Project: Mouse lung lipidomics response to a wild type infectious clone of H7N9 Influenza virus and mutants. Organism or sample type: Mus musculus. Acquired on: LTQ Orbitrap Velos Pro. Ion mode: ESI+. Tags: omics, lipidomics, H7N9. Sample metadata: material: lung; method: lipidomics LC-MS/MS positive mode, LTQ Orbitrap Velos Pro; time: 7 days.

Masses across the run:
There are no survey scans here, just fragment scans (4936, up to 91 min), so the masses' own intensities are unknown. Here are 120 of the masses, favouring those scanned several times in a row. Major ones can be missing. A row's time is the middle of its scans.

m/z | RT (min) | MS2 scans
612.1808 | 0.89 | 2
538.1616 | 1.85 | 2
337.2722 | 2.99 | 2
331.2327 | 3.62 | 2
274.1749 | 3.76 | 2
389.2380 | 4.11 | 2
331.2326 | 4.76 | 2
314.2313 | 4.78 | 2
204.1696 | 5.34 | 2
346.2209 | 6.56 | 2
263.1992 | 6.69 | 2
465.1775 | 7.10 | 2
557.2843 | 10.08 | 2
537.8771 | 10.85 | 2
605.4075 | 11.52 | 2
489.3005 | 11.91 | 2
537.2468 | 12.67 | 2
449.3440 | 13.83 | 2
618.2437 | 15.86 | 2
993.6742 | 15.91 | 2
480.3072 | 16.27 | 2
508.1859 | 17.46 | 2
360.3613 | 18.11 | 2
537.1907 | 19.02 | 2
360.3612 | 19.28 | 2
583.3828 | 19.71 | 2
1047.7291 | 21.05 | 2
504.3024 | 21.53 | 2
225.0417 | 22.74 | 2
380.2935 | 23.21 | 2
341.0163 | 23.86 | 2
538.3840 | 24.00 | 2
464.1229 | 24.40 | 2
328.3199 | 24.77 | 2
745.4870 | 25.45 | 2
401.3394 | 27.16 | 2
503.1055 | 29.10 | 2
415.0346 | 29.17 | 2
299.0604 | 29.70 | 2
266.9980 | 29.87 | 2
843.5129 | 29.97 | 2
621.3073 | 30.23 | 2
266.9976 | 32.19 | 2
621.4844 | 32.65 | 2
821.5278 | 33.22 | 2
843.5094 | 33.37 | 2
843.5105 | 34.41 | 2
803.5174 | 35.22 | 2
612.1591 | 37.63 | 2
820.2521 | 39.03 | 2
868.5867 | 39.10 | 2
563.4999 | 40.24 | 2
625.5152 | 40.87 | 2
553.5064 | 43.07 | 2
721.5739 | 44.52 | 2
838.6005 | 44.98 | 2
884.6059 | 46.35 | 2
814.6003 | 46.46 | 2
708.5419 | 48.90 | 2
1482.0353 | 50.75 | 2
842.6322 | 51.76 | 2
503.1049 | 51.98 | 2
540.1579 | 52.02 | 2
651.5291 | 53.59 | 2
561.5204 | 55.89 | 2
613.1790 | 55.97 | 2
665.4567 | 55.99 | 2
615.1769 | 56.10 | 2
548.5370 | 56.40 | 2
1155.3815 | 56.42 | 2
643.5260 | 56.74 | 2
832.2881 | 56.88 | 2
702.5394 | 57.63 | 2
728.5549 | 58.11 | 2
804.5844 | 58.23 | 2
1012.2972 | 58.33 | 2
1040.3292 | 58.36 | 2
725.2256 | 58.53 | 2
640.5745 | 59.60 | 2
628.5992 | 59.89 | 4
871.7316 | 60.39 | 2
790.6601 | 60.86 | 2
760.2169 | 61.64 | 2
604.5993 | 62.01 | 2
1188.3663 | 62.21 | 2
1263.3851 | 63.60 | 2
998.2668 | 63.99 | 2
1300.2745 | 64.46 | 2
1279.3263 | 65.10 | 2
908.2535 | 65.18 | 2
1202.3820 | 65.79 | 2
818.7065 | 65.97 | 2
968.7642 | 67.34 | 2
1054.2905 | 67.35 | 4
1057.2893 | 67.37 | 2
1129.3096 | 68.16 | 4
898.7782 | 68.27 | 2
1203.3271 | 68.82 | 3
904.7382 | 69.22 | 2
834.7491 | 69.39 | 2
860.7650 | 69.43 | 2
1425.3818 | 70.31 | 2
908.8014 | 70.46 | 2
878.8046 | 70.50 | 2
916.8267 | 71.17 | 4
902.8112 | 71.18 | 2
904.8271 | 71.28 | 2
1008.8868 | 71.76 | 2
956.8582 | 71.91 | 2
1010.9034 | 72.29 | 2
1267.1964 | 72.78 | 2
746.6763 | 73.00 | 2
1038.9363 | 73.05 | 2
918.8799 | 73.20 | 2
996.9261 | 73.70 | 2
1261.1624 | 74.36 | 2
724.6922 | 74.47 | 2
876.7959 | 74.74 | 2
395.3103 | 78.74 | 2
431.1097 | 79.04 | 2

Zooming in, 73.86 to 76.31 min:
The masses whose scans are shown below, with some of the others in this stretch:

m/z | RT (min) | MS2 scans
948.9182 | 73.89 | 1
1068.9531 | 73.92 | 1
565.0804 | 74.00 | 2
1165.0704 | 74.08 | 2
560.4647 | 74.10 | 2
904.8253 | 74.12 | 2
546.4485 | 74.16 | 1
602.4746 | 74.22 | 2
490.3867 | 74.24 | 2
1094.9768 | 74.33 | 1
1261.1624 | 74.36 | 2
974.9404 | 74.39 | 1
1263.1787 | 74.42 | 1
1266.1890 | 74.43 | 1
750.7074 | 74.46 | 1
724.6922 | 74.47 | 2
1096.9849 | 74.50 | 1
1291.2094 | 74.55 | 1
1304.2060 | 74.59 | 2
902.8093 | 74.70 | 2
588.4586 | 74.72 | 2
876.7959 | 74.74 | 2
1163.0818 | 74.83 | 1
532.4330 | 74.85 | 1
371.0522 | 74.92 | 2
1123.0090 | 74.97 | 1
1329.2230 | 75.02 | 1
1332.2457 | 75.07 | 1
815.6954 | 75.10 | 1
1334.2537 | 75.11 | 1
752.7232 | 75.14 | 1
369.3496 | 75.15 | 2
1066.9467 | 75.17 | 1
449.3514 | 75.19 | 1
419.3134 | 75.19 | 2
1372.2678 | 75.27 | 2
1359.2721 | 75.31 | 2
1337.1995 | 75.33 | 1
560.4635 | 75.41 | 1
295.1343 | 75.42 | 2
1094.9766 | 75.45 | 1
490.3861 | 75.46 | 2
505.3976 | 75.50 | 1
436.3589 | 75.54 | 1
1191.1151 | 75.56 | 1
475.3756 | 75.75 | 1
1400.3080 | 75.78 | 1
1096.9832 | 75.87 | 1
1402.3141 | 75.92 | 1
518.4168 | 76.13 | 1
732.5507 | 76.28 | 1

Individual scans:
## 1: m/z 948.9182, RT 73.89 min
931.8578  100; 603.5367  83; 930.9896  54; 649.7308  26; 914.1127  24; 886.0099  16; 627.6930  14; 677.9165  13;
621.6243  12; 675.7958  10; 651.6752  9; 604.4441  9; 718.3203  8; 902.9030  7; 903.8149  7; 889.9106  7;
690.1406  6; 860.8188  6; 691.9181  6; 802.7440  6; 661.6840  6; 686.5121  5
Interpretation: Ion formula probably C61H120NO5+. What was isolated is the M+2 isotope of that ion.

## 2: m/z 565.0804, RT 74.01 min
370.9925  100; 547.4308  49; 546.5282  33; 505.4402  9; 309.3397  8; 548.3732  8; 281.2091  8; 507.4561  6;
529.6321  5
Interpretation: Tentatively dTDP-D-glucose, Cc1cn(C2CC(O)C(COP(=O)(O)OP(=O)(O)OC3OC(CO)C(O)C(O)C3O)O2)c(=O)[nH]c1=O or a related isomer (C16H26N2O16P2, [M+H]+). Estimated probability 0.58.
Peaks: 370.9925 C10H13O11P2+

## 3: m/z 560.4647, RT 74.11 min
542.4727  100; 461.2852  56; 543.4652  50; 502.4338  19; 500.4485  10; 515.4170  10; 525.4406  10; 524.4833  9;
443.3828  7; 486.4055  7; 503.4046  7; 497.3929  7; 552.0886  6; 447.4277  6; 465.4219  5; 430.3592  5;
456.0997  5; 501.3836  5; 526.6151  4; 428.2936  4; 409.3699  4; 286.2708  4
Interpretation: Composition C35H62NO4+; not identified further. This scan alone may not settle the call.

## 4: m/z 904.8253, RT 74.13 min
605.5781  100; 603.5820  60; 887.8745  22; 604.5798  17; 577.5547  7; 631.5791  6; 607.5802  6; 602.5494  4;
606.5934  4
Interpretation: Composition C57H110NO6+; not identified further. This scan alone may not settle the call.

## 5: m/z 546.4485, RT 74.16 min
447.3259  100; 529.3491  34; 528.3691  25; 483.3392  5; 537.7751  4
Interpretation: Ion formula probably C34H60NO4+. This scan alone may not settle the call. Some main peaks are unassigned, so the spectrum may be mixed.

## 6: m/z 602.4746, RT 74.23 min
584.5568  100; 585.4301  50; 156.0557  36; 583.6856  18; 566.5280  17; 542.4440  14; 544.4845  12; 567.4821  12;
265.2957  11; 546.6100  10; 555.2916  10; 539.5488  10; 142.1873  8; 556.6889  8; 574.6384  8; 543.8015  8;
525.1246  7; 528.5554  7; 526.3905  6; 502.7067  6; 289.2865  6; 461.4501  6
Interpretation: Ion formula probably C37H64NO5+. This scan alone may not settle the call.

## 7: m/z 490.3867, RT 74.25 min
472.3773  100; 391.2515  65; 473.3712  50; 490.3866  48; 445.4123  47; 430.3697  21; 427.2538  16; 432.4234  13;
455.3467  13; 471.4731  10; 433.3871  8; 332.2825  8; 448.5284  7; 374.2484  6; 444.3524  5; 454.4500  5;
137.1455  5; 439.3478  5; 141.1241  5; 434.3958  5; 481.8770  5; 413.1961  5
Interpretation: Composition C30H52NO4+; not identified further.

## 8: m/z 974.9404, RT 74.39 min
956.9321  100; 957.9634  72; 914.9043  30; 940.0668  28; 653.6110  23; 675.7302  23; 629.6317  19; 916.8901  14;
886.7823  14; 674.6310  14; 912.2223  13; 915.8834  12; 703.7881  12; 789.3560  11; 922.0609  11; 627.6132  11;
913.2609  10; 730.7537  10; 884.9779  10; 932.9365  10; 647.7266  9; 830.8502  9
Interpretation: Ion formula probably C63H124NO5+.

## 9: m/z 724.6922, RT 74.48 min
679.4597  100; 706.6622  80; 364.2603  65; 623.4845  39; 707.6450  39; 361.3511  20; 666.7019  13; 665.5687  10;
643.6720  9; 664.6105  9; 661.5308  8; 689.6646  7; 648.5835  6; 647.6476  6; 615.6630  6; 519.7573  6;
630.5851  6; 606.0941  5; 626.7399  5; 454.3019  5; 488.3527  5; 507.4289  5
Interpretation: Ion formula probably C49H90NO2+.

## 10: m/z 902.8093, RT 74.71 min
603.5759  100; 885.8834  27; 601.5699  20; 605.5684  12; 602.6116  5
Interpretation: Ion formula probably C57H108NO6+.

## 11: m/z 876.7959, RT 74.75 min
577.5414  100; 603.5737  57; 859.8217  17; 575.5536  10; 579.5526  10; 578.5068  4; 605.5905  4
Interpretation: Composition C55H106NO6+; not identified further. Estimated probability 0.94. Likely class: Glycerolipids. This scan alone may not settle the call.

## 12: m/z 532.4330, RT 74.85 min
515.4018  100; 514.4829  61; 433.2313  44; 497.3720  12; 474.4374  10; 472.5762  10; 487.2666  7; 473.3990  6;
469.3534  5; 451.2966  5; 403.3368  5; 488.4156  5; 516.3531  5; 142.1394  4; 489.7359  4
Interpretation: Ion formula probably C33H58NO4+.

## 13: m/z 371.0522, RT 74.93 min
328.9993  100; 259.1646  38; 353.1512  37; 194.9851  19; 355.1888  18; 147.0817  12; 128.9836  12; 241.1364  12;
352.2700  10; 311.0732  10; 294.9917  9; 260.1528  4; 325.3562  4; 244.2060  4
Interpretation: Likely metal adduct ion. This scan alone may not settle the call. Estimated probability 0.76.

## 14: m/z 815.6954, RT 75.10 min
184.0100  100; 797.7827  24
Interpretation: Ion formula probably C47H96N2O6P+.

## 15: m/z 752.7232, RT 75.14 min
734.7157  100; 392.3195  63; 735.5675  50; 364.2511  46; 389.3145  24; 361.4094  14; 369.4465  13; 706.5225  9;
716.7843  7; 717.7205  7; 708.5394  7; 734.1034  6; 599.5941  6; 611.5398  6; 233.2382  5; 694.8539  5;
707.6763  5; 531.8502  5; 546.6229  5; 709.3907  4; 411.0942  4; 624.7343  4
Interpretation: Composition C51H94NO2+; not identified further.

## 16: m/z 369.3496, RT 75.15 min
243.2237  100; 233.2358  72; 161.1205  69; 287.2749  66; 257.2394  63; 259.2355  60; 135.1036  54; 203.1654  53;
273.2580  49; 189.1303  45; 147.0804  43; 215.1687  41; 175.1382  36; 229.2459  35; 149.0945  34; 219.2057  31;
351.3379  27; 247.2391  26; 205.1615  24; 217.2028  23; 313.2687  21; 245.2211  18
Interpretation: Composition C27H45+; not identified further. This scan alone may not settle the call. Some main peaks are unassigned, so the spectrum may be mixed.

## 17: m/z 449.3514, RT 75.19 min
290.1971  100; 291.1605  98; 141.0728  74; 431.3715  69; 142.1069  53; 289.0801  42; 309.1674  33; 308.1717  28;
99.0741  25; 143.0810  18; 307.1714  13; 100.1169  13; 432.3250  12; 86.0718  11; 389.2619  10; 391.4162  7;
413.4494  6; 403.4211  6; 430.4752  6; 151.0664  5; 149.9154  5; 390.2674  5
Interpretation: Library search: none. Formula: undetermined. Precursor loses NH3 to 432.3250. Low-mass fragments fit 143.0810 C6H11N2O2+.

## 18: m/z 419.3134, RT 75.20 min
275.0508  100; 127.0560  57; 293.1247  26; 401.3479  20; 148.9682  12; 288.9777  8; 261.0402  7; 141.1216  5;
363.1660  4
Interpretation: Composition C26H43O4+; not identified further. This scan alone may not settle the call. Some main peaks are unassigned, so the spectrum may be mixed.

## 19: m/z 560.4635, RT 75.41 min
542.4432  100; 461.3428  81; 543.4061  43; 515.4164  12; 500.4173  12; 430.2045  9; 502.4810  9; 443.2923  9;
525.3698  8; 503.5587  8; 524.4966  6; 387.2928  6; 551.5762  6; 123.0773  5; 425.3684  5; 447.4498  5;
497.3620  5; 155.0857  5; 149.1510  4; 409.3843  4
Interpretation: Ion formula probably C35H62NO4+. This scan alone may not settle the call. Some main peaks are unassigned, so the spectrum may be mixed.

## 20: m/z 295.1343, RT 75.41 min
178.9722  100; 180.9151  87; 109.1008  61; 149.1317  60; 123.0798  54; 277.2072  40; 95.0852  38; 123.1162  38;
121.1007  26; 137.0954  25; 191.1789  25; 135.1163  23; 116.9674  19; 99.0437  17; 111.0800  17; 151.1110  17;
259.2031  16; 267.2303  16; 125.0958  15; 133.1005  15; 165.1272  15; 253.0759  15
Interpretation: Likely siloxane background ion. This scan alone may not settle the call. Estimated probability 0.93.

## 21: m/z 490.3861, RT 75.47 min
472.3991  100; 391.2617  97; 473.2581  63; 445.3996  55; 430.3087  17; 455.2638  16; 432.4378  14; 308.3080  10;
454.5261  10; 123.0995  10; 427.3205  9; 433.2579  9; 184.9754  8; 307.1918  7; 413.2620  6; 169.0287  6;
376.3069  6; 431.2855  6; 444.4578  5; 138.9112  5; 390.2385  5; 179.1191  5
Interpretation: Ion formula probably C30H52NO4+. Some main peaks are unassigned, so the spectrum may be mixed.

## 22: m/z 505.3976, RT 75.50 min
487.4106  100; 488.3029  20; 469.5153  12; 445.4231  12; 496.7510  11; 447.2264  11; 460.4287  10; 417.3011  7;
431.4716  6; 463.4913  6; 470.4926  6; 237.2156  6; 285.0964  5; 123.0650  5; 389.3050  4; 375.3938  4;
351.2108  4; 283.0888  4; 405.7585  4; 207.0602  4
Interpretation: Composition C30H53N2O4+; not identified further. This scan alone may not settle the call. Some main peaks are unassigned, so the spectrum may be mixed.

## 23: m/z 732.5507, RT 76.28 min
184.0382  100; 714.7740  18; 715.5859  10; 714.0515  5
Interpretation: Ion formula probably C40H79NO8P+. Estimated probability 0.74. Likely class: Glycerophospholipids.
Peaks: 184.0382 C11H6NO2+

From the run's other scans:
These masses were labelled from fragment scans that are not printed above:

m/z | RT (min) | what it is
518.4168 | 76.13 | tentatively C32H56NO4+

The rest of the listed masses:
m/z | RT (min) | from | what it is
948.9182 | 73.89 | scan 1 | perhaps an isotope peak of C61H120NO5+
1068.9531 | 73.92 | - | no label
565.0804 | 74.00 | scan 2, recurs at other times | tentatively dTDP-D-glucose or an isomer, C16H26N2O16P2 [M+H]+ (perhaps background, or a peak's tail)
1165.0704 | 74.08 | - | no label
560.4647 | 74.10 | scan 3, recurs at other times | probably C35H62NO4+ (perhaps background, or a peak's tail)
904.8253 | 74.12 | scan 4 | probably C57H110NO6+
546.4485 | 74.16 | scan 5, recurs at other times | tentatively C34H60NO4+ (the spectrum may be mixed) (perhaps background, or a peak's tail)
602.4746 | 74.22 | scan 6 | tentatively C37H64NO5+
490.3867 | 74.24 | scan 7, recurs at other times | probably C30H52NO4+ (perhaps background, or a peak's tail)
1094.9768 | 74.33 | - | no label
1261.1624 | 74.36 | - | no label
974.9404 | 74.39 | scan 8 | tentatively C63H124NO5+
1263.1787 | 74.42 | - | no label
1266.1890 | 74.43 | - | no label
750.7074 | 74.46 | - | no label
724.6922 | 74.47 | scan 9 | tentatively C49H90NO2+
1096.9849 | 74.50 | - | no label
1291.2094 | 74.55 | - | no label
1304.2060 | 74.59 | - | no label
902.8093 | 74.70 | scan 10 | tentatively C57H108NO6+
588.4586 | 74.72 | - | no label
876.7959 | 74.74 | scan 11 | probably C55H106NO6+
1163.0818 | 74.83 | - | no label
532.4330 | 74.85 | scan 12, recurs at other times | tentatively C33H58NO4+ (perhaps background, or a peak's tail)
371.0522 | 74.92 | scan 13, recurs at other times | probably a metal adduct ion (perhaps background, or a peak's tail)
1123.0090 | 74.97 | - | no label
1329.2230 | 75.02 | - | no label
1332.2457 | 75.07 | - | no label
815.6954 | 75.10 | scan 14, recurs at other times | tentatively C47H96N2O6P+ (perhaps background, or a peak's tail)
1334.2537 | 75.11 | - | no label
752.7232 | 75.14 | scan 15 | probably C51H94NO2+
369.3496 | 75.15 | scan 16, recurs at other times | probably C27H45+ (the spectrum may be mixed) (perhaps background, or a peak's tail)
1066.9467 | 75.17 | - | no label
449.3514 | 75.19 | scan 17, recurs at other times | no label (perhaps background, or a peak's tail)
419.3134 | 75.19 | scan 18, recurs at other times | probably C26H43O4+ (the spectrum may be mixed) (perhaps background, or a peak's tail)
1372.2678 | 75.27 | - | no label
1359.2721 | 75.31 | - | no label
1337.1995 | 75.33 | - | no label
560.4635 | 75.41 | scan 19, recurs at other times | tentatively C35H62NO4+ (the spectrum may be mixed) (perhaps background, or a peak's tail)
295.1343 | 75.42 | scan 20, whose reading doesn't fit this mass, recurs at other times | no label (perhaps background, or a peak's tail)
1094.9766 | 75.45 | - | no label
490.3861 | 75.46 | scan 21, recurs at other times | tentatively C30H52NO4+ (the spectrum may be mixed) (perhaps background, or a peak's tail)
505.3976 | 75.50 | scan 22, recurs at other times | probably C30H53N2O4+ (the spectrum may be mixed) (perhaps background, or a peak's tail)
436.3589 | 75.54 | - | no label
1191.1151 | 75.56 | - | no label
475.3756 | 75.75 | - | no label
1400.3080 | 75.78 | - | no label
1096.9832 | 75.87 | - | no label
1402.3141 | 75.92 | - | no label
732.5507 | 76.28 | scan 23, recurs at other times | tentatively C40H79NO8P+ (perhaps background, or a peak's tail)